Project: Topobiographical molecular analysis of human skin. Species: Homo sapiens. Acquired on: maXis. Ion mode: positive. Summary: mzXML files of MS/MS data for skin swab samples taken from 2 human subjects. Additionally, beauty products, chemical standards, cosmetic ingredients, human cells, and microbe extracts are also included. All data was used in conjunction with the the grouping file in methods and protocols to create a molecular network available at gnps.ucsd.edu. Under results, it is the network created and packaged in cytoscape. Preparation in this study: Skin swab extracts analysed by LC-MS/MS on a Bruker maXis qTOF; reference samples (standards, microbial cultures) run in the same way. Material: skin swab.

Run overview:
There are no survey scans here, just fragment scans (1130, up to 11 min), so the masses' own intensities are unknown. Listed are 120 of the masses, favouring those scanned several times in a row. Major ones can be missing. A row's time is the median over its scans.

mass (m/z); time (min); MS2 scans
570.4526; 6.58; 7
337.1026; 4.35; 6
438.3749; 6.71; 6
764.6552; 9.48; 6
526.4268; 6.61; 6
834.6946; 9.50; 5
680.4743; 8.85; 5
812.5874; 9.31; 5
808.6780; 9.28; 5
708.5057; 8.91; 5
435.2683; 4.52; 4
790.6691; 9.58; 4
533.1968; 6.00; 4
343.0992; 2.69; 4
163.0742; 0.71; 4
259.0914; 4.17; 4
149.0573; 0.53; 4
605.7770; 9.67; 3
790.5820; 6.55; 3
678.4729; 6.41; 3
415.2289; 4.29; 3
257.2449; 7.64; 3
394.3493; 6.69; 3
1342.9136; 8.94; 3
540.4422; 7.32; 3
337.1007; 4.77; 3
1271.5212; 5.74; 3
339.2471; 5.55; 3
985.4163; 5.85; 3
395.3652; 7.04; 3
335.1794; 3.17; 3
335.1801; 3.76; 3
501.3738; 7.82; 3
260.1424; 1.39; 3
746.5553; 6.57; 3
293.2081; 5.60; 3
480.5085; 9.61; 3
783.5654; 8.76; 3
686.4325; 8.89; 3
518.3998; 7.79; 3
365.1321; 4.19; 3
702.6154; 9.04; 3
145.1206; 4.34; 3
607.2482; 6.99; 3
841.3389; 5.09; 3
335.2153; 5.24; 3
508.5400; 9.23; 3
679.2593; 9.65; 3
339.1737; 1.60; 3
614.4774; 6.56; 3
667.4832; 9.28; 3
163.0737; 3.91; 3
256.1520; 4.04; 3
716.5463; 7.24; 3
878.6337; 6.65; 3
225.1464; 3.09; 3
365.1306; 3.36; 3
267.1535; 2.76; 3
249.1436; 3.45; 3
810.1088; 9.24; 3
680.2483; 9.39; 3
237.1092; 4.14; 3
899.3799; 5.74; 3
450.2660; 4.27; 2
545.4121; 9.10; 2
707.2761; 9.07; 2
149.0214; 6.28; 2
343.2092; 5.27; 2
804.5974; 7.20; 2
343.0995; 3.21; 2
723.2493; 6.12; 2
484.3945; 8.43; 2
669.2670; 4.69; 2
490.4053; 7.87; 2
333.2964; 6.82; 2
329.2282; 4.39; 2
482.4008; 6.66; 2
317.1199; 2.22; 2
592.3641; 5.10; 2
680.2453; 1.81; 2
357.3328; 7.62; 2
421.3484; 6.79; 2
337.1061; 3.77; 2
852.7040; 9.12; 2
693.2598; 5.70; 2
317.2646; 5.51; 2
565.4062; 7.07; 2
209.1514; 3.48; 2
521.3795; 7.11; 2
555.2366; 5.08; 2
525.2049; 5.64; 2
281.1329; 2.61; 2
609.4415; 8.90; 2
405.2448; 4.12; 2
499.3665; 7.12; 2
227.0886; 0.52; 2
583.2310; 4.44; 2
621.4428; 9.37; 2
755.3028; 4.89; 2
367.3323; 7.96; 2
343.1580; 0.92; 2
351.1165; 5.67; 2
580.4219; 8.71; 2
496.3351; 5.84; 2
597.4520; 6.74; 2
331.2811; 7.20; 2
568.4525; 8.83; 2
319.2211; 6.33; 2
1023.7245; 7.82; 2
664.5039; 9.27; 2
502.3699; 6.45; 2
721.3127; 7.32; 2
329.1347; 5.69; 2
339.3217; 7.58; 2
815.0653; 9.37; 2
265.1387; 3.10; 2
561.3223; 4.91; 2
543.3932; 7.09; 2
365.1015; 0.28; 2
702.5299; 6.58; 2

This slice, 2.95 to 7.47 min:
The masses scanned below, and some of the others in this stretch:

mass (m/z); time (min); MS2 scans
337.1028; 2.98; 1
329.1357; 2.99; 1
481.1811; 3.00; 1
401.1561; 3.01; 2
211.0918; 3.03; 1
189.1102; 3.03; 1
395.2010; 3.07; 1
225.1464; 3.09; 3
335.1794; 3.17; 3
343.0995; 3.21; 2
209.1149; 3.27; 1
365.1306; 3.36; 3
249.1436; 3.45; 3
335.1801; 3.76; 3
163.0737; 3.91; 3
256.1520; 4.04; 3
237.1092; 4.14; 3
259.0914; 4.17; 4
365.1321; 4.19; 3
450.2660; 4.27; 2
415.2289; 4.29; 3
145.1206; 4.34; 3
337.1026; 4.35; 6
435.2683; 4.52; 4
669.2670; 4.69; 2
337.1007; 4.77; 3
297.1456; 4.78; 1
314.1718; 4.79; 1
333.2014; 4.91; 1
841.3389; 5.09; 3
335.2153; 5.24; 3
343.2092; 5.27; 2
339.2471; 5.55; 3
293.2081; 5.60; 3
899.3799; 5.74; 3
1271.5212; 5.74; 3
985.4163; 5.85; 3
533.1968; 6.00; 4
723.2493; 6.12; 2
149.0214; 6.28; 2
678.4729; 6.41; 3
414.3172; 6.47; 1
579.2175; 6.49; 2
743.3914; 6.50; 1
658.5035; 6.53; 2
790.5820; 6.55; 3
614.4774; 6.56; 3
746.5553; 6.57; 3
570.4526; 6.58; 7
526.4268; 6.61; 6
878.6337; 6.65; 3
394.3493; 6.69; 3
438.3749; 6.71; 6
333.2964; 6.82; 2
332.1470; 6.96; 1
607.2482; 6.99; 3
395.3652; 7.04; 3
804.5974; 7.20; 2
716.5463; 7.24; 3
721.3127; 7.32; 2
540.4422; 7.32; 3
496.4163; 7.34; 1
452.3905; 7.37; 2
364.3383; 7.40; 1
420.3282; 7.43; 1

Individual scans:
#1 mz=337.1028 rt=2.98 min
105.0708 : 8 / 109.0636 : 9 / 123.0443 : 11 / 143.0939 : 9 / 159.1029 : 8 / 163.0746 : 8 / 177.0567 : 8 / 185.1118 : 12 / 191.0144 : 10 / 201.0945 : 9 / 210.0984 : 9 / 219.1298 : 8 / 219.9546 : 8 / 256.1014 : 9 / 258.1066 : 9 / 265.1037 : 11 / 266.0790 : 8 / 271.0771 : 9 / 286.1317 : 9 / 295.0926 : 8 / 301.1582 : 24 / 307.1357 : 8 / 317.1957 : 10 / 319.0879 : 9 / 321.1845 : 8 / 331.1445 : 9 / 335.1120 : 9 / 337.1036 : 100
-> Ion formula probably C18H18NaO5+. This ion alone may not settle the call.

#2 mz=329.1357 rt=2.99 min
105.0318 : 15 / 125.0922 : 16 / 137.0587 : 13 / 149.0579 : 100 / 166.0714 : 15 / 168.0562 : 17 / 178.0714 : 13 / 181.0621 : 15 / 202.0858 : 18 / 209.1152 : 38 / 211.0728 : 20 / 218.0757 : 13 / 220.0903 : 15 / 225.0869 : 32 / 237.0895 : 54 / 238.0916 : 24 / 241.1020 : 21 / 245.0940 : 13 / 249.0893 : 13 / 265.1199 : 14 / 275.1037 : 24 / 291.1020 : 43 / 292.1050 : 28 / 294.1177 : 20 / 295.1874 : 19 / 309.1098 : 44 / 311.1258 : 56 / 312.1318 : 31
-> Ion C19H21O5+, likely [M+H]+ of C19H20O5; structure open. This scan alone may not settle the call.
Chance of each structure for C19H20O5 [M+H]+:
  O=C1CCc2ccc(O)c(c2)-c2cc(ccc2O)CC(O)C(O)C1 28%
  Casuarinondiol, O=C1CCC(O)Cc2ccc(O)c(c2)-c2cc(ccc2O)CC1O 4%
  something else 68%
Annotated peaks:
  311.1258 = C19H19O4+
  275.1037 = C19H15O2+
  265.1199 = C18H17O2+
  249.0893 = C17H13O2+
  245.0940 = C18H13O+
  237.0895 = C16H13O2+
  211.0728 = C14H11O2+
  209.1152 = C12H17O3+
  181.0621 = C13H9O+
  149.0579 = C9H9O2+
  137.0587 = C8H9O2+
  105.0318 = C7H5O+

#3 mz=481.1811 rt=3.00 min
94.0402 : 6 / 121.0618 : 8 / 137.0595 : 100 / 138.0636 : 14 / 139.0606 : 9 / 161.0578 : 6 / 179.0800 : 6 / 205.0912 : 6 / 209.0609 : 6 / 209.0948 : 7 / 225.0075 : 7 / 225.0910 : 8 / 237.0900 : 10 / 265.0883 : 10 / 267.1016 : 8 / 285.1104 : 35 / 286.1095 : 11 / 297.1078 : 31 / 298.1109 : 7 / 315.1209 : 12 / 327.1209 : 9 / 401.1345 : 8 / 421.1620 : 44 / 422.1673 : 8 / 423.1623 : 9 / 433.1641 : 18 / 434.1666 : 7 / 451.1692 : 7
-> Ion formula probably C27H29O8+. This scan alone may not settle the call.
Annotated peaks:
  451.1692 = C26H27O7+
  433.1641 = C26H25O6+
  421.1620 = C25H25O6+
  401.1345 = C25H21O5+
  327.1209 = C19H19O5+
  315.1209 = C18H19O5+
  297.1078 = C18H17O4+
  285.1104 = C17H17O4+
  267.1016 = C17H15O3+
  265.0883 = C10H17O8+
  237.0900 = C16H13O2+
  225.0910 = C15H13O2+
  209.0948 = C15H13O+
  209.0609 = C14H9O2+
  161.0578 = C10H9O2+
  139.0606 = C4H11O5+
  137.0595 = C8H9O2+

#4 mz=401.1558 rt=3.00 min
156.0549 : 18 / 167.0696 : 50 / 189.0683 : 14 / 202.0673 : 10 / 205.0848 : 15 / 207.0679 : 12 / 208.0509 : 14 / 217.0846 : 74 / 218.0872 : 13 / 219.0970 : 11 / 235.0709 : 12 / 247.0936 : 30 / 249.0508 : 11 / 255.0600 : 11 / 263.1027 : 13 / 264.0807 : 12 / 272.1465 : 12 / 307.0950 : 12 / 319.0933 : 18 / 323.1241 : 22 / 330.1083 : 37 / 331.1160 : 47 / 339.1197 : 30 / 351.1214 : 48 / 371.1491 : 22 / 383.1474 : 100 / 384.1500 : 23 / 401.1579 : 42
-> Ion formula probably C22H25O7+. This scan alone may not settle the call.
Chance of each structure for C22H26O8 [M+H-H2O]+:
  syringaresinol, COc1cc(C2OCC3C(c4cc(OC)c(O)c(OC)c4)OCC23)cc(OC)c1O 41%
  something else 59%
Annotated peaks:
  401.1579 = C22H25O7+ (precursor)
  383.1474 = C22H23O6+
  371.1491 = C21H23O6+
  351.1214 = C21H19O5+
  339.1197 = C20H19O5+
  331.1160 = C18H19O6+
  323.1241 = C20H19O4+
  319.0933 = C20H15O4+
  307.0950 = C19H15O4+
  263.1027 = C18H15O2+
  247.0936 = C14H15O4+
  217.0846 = C13H13O3+
  205.0848 = C12H13O3+
  189.0683 = C15H9+
  167.0696 = C9H11O3+

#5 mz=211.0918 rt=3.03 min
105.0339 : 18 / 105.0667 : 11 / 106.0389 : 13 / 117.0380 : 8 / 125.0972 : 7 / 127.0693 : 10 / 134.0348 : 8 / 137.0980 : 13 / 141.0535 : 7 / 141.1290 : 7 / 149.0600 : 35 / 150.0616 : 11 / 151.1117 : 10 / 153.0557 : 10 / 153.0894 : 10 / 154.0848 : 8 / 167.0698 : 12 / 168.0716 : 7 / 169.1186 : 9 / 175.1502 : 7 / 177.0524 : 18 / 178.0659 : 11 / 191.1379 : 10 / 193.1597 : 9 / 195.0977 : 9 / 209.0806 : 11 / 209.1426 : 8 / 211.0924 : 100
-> Ion formula probably C9H16NaO4+. This ion alone may not settle the call.

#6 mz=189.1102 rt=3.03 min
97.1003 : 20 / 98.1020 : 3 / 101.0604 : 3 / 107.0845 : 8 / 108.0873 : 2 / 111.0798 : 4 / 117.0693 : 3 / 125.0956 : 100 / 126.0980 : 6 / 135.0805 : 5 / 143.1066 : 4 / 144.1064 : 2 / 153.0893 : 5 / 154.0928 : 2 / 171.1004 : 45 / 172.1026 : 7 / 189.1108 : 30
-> Ion C9H17O4+, likely [M+H]+ of C9H16O4; structure open.
Annotated peaks:
  189.1108 = C9H17O4+ (precursor)
  171.1004 = C9H15O3+
  153.0893 = C9H13O2+
  135.0805 = C9H11O+
  125.0956 = C8H13O+
  107.0845 = C8H11+
  97.1003 = C7H13+

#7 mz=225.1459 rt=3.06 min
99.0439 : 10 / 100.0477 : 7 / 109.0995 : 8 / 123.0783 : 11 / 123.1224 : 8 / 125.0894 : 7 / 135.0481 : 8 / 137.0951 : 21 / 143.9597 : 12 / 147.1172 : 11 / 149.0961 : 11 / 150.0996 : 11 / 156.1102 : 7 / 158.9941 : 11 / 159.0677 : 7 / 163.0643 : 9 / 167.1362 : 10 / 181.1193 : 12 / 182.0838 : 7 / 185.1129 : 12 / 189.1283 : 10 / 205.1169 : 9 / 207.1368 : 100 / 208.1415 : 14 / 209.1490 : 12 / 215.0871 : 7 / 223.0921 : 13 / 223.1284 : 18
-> Ion C13H21O3+, likely [M+H]+ of C13H20O3; structure open. This scan alone may not settle the call.
Annotated peaks:
  207.1368 = C13H19O2+
  189.1283 = C13H17O+
  181.1193 = C11H17O2+
  149.0961 = C10H13O+
  147.1172 = C11H15+
  137.0951 = C9H13O+
  123.0783 = C8H11O+
  109.0995 = C8H13+
  99.0439 = C5H7O2+

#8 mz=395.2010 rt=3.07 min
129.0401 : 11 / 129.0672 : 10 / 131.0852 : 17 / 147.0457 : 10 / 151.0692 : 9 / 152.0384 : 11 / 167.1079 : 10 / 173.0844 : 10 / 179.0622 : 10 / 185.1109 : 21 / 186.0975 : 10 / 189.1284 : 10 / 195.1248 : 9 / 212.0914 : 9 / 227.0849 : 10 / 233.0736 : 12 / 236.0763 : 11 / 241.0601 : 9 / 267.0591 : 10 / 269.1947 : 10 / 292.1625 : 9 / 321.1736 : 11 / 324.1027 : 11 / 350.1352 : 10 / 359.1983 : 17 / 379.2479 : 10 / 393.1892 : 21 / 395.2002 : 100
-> Ion formula probably C19H32NaO7+. This ion alone may not settle the call.

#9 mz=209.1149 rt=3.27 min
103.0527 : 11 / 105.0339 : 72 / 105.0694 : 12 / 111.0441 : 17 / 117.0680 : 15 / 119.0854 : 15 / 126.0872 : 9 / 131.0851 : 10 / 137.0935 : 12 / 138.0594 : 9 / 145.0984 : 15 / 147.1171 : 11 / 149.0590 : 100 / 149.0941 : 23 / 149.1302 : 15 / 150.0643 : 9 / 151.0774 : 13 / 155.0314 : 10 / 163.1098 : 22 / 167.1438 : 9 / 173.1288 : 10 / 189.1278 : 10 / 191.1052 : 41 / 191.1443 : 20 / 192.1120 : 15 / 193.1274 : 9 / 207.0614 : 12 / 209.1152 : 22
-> Ion formula probably C12H17O3+. This scan alone may not settle the call.
Annotated peaks:
  209.1152 = C12H17O3+ (precursor)
  191.1052 = C12H15O2+
  163.1098 = C11H15O+
  149.0941 = C10H13O+
  149.0590 = C9H9O2+
  147.1171 = C11H15+
  137.0935 = C9H13O+
  131.0851 = C10H11+
  119.0854 = C9H11+
  117.0680 = C9H9+
  111.0441 = C6H7O2+
  105.0694 = C8H9+
  105.0339 = C7H5O+
  103.0527 = C8H7+

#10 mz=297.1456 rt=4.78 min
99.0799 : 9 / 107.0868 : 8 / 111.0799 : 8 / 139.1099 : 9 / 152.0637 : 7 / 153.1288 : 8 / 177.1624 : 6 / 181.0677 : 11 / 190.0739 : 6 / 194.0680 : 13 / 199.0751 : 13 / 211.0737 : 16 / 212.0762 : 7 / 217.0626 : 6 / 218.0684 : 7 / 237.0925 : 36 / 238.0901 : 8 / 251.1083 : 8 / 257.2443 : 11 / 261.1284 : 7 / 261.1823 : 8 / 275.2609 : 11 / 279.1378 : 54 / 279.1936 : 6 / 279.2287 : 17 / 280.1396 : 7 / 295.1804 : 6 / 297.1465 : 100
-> Ion formula probably C19H21O3+.

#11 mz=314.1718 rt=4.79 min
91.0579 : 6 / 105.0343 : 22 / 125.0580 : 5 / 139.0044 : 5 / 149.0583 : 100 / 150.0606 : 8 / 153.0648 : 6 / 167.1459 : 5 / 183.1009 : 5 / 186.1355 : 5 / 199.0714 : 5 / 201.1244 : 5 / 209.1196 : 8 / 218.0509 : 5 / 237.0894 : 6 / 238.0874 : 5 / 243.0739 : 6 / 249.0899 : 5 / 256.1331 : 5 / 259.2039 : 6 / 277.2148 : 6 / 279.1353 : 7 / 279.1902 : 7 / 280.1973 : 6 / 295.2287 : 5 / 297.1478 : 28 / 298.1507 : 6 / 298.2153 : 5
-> Ion formula probably C19H24NO3+. This scan alone may not settle the call.
Annotated peaks:
  297.1478 = C19H21O3+
  279.1353 = C19H19O2+
  256.1331 = C16H18NO2+
  237.0894 = C16H13O2+
  201.1244 = C14H17O+
  183.1009 = C10H15O3+
  149.0583 = C9H9O2+
  125.0580 = C7H9O2+
  105.0343 = C7H5O+

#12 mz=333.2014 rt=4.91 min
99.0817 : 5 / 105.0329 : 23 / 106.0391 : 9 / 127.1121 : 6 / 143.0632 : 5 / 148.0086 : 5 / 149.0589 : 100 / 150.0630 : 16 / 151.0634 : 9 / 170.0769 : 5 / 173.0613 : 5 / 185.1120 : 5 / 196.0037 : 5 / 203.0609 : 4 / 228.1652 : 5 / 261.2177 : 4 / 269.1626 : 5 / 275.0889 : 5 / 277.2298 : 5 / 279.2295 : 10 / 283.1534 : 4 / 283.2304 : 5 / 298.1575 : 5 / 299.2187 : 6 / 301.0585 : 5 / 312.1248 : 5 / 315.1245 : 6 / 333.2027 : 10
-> Ion formula probably C18H30NaO4+. This ion alone may not settle the call.
Annotated peaks:
  333.2027 = C18H30NaO4+ (precursor)
  185.1120 = C8H18NaO3+
  149.0589 = C9H9O2+
  127.1121 = C8H15O+
  105.0329 = C7H5O+
  99.0817 = C6H11O+

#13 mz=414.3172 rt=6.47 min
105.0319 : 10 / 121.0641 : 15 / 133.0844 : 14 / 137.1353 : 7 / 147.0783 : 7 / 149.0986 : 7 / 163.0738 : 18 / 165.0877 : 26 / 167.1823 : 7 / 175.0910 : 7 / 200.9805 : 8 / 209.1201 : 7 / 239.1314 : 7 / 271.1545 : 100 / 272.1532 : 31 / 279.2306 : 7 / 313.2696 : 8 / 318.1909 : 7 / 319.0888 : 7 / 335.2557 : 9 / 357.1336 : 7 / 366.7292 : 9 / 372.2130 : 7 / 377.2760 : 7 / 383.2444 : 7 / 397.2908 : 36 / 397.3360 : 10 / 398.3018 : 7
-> Ion formula probably C23H44NO5+. This scan alone may not settle the call.
Annotated peaks:
  397.2908 = C23H41O5+
  335.2557 = C21H35O3+
  313.2696 = C19H37O3+
  279.2306 = C18H31O2+
  271.1545 = C14H23O5+
  163.0738 = C10H11O2+
  147.0783 = C10H11O+
  121.0641 = C8H9O+
  105.0319 = C7H5O+

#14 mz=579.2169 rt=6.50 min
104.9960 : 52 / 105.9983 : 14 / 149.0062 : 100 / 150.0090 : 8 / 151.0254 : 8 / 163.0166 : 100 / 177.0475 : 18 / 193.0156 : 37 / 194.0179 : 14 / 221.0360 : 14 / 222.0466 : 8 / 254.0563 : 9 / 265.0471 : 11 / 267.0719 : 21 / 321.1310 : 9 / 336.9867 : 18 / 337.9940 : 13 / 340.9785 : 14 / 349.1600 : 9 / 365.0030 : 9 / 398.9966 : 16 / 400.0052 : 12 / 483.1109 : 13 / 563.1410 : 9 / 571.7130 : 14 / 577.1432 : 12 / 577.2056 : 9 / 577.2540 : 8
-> Ion formula probably C32H35O10+. Likely class: Benzene and substituted derivatives. This scan alone may not settle the call.
Annotated peaks:
  321.1310 = C17H21O6+
  267.0719 = C9H15O9+
  265.0471 = C16H9O4+
  149.0062 = C4H5O6+

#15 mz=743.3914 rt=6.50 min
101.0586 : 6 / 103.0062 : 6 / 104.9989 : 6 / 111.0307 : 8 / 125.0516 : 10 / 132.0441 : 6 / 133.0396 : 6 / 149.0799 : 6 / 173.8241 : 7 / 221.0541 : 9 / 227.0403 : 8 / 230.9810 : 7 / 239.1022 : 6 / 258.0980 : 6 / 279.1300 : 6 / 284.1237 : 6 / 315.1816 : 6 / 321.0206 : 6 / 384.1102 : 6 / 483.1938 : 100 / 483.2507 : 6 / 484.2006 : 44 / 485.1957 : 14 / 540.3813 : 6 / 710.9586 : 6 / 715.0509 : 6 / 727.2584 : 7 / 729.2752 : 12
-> Probably PI 25:1;O2, C34H63O15P, as [M+H]+. This scan alone may not settle the call.
Annotated peaks:
  483.1938 = C20H36O11P+
  315.1816 = C16H27O6+
  239.1022 = C9H20O5P+
  227.0403 = C6H11O9+
  221.0541 = C8H14O5P+
  149.0799 = C6H13O4+
  101.0586 = C5H9O2+

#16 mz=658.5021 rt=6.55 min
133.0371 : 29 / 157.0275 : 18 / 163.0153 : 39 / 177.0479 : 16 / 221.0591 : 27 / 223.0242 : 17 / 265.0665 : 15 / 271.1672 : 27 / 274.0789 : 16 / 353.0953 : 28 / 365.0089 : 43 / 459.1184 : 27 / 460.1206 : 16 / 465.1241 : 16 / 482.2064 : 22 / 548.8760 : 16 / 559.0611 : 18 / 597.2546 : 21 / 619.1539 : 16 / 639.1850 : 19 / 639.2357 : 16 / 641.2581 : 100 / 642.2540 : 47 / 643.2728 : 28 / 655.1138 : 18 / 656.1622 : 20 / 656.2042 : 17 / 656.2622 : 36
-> Ion formula probably C33H72NO11+. This scan alone may not settle the call.

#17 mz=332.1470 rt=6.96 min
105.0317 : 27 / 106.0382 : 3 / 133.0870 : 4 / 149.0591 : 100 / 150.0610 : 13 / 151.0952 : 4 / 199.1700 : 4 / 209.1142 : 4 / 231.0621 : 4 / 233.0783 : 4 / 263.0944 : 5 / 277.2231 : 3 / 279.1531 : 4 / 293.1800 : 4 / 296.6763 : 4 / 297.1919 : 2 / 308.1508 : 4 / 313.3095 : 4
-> Likely Diethylene glycol dibenzoate, O=C(OCCOCCOC(=O)c1ccccc1)c1ccccc1 or a close isomer (C18H18O5, [M+NH4]+). Likely class: Benzene and substituted derivatives.
Chance of each structure for C18H18O5 [M+NH4]+:
  Diethylene glycol dibenzoate, O=C(OCCOCCOC(=O)c1ccccc1)c1ccccc1 47%
  something else 53%
Annotated peaks:
  209.1142 = C12H17O3+
  149.0591 = C9H9O2+
  105.0317 = C7H5O+

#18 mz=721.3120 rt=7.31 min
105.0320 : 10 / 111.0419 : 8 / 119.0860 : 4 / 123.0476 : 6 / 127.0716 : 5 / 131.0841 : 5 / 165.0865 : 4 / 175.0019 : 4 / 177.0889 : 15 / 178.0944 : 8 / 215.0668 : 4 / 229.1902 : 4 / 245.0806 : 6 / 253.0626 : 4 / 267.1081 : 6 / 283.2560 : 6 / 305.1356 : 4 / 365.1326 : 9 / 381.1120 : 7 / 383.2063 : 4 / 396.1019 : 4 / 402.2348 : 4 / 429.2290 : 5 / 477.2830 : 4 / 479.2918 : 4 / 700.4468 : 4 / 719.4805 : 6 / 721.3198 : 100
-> Ion formula probably C38H50NaO12+. This scan alone may not settle the call.
Annotated peaks:
  721.3198 = C38H50NaO12+ (precursor)
  267.1081 = C10H19O8+
  245.0806 = C14H13O4+
  165.0865 = C8H14NaO2+
  127.0716 = C5H12NaO2+
  119.0860 = C9H11+

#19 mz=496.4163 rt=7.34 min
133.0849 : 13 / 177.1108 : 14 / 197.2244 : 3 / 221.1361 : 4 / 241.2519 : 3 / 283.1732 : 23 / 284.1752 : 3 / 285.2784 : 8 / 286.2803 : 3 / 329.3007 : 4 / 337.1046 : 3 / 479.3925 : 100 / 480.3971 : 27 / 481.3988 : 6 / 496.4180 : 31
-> [M+NH4]+ of C26H54O7; a weak lead is 3,6,9,12,15,18-Hexaoxadotriacontan-1-ol, CCCCCCCCCCCCCCOCCOCCOCCOCCOCCOCCO or something close to it. Likely class: Organooxygen compounds.
Annotated peaks:
  496.4180 = C26H58NO7+ (precursor)
  479.3925 = C26H55O7+
  283.1732 = C12H27O7+

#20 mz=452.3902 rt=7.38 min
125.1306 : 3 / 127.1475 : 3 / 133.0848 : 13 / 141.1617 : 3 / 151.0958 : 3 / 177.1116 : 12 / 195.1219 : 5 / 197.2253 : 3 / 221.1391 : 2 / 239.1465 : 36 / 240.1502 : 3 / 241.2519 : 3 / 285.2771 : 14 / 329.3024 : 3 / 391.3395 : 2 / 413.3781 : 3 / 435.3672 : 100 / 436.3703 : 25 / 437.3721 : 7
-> [M+NH4]+ of C24H50O6; a weak lead is CCCCCCCCCCCCCCOCCOCCOCCOCCOCCO or something close to it. Likely class: Organooxygen compounds.
Annotated peaks:
  435.3672 = C24H51O6+
  239.1465 = C10H23O6+
  195.1219 = C8H19O5+

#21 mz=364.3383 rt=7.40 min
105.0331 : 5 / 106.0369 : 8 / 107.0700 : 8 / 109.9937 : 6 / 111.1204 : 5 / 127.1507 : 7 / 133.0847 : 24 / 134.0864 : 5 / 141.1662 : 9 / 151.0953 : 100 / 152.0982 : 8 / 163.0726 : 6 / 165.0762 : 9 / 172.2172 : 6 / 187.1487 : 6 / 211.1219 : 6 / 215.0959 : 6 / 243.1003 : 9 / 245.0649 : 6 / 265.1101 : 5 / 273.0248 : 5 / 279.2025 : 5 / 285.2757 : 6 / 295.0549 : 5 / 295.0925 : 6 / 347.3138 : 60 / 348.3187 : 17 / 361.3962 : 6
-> Ion C20H46NO4+, likely [M+NH4]+ of C20H42O4; structure open. This scan alone may not settle the call.
Chance of each structure for C20H42O4 [M+NH4]+:
  2-[2-(2-tetradecoxyethoxy)ethoxy]ethanol, CCCCCCCCCCCCCCOCCOCCOCCO 36%
  CC(C)CCCCCCCCCCCOCCOCCOCCO (in silico) 3%
  something else 61%
Annotated peaks:
  347.3138 = C20H43O4+
  285.2757 = C18H37O2+
  151.0953 = C6H15O4+
  107.0700 = C4H11O3+

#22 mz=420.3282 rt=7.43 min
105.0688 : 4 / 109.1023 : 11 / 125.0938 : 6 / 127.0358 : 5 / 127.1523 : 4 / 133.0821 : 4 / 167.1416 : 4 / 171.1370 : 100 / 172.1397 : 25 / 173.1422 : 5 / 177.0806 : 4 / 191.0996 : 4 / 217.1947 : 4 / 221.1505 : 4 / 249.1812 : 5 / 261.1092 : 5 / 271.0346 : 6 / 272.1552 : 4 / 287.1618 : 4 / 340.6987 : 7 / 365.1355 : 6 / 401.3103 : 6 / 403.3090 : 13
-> [M+NH4]+ of C22H42O6, probably Triethylene glycol bis(2-ethylhexanoate), CCCCC(CC)C(=O)OCCOCCOCCOC(=O)C(CC)CCCC.
Chance of each structure for C22H42O6 [M+NH4]+:
  Triethylene glycol bis(2-ethylhexanoate), CCCCC(CC)C(=O)OCCOCCOCCOC(=O)C(CC)CCCC 71%
  something else 29%
Annotated peaks:
  221.1505 = C14H21O2+
  217.1947 = C16H25+
  171.1370 = C10H19O2+ from *CCOC(=O)C(CC)CCCC
  125.0938 = C8H13O+
  109.1023 = C8H13+

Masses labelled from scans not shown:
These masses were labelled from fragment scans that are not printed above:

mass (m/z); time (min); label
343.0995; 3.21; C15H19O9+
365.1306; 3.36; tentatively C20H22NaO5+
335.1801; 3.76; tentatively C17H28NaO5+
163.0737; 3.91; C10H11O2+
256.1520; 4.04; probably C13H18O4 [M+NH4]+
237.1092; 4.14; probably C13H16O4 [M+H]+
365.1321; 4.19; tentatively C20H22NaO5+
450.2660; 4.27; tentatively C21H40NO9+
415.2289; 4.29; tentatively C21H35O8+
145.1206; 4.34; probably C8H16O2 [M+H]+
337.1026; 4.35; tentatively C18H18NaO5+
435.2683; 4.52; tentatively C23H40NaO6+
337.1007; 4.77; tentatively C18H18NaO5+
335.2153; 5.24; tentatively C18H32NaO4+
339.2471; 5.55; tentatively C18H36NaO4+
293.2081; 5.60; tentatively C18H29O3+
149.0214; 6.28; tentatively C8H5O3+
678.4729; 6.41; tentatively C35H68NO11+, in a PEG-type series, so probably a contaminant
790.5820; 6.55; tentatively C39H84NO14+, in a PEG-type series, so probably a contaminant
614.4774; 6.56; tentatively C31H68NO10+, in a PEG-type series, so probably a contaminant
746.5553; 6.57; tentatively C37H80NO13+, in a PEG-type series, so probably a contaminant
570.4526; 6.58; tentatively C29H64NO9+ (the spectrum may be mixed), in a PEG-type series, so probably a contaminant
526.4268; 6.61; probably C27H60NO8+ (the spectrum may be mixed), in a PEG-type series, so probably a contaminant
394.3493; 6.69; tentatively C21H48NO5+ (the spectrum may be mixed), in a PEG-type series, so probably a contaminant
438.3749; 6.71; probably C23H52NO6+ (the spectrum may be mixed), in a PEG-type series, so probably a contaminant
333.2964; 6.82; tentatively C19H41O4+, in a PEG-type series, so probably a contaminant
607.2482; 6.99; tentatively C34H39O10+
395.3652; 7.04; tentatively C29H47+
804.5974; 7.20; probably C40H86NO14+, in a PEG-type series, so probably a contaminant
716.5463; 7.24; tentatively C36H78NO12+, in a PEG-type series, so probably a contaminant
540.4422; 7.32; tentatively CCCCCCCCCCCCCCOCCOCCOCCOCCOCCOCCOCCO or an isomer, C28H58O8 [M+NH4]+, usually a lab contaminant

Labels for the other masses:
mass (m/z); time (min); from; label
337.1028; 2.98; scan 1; tentatively C18H18NaO5+
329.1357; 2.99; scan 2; probably C19H20O5 [M+H]+
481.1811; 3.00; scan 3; tentatively C27H29O8+
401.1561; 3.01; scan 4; tentatively C22H25O7+
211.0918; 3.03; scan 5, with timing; probably [M+Na]+ of the molecule that gives 189.1102 (C9H16O4)
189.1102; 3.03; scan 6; probably C9H16O4 [M+H]+
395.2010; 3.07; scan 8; tentatively C19H32NaO7+
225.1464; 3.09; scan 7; probably C13H20O3 [M+H]+
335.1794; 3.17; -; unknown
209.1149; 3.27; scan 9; tentatively C12H17O3+
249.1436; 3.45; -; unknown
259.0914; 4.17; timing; probably [M+Na]+ of the molecule that gives 237.1092 (C13H16O4)
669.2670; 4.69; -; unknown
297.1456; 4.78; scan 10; tentatively C19H21O3+
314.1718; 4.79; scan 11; tentatively C19H24NO3+
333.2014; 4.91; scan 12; tentatively C18H30NaO4+
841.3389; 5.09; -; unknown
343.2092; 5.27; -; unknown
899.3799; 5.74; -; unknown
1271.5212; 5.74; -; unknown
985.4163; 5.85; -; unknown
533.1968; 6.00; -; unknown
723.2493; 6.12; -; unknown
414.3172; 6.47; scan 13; tentatively C23H44NO5+, in a PEG-type series, so probably a contaminant
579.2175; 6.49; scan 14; tentatively C32H35O10+
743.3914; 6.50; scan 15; likely PI 25:1;O2, C34H63O15P [M+H]+
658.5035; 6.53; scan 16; tentatively C33H72NO11+, in a PEG-type series, so probably a contaminant
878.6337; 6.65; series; probably a PEG-type polymer or detergent, in a series 44.026 Da apart in neutral mass
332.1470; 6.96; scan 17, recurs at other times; likely Diethylene glycol dibenzoate or an isomer, C18H18O5 [M+NH4]+, usually a lab contaminant (perhaps background, or a peak's tail)
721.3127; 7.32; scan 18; tentatively C38H50NaO12+
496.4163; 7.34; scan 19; tentatively 3,6,9,12,15,18-Hexaoxadotriacontan-1-ol or an isomer, C26H54O7 [M+NH4]+, usually a lab contaminant
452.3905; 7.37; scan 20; tentatively CCCCCCCCCCCCCCOCCOCCOCCOCCOCCO or an isomer, C24H50O6 [M+NH4]+, usually a lab contaminant
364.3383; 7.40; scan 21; probably C20H42O4 [M+NH4]+, in a PEG-type series, so probably a contaminant
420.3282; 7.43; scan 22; likely Triethylene glycol bis(2-ethylhexanoate), C22H42O6 [M+NH4]+, usually a lab contaminant

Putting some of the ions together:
- At 3.03 min, 2 masses probably come from one molecule, C9H16O4: 189.1102 [M+H]+ and 211.0918 [M+Na]+.
- At 4.14 min, 2 masses probably come from one molecule, C13H16O4: 237.1092 [M+H]+ and 259.0914 [M+Na]+.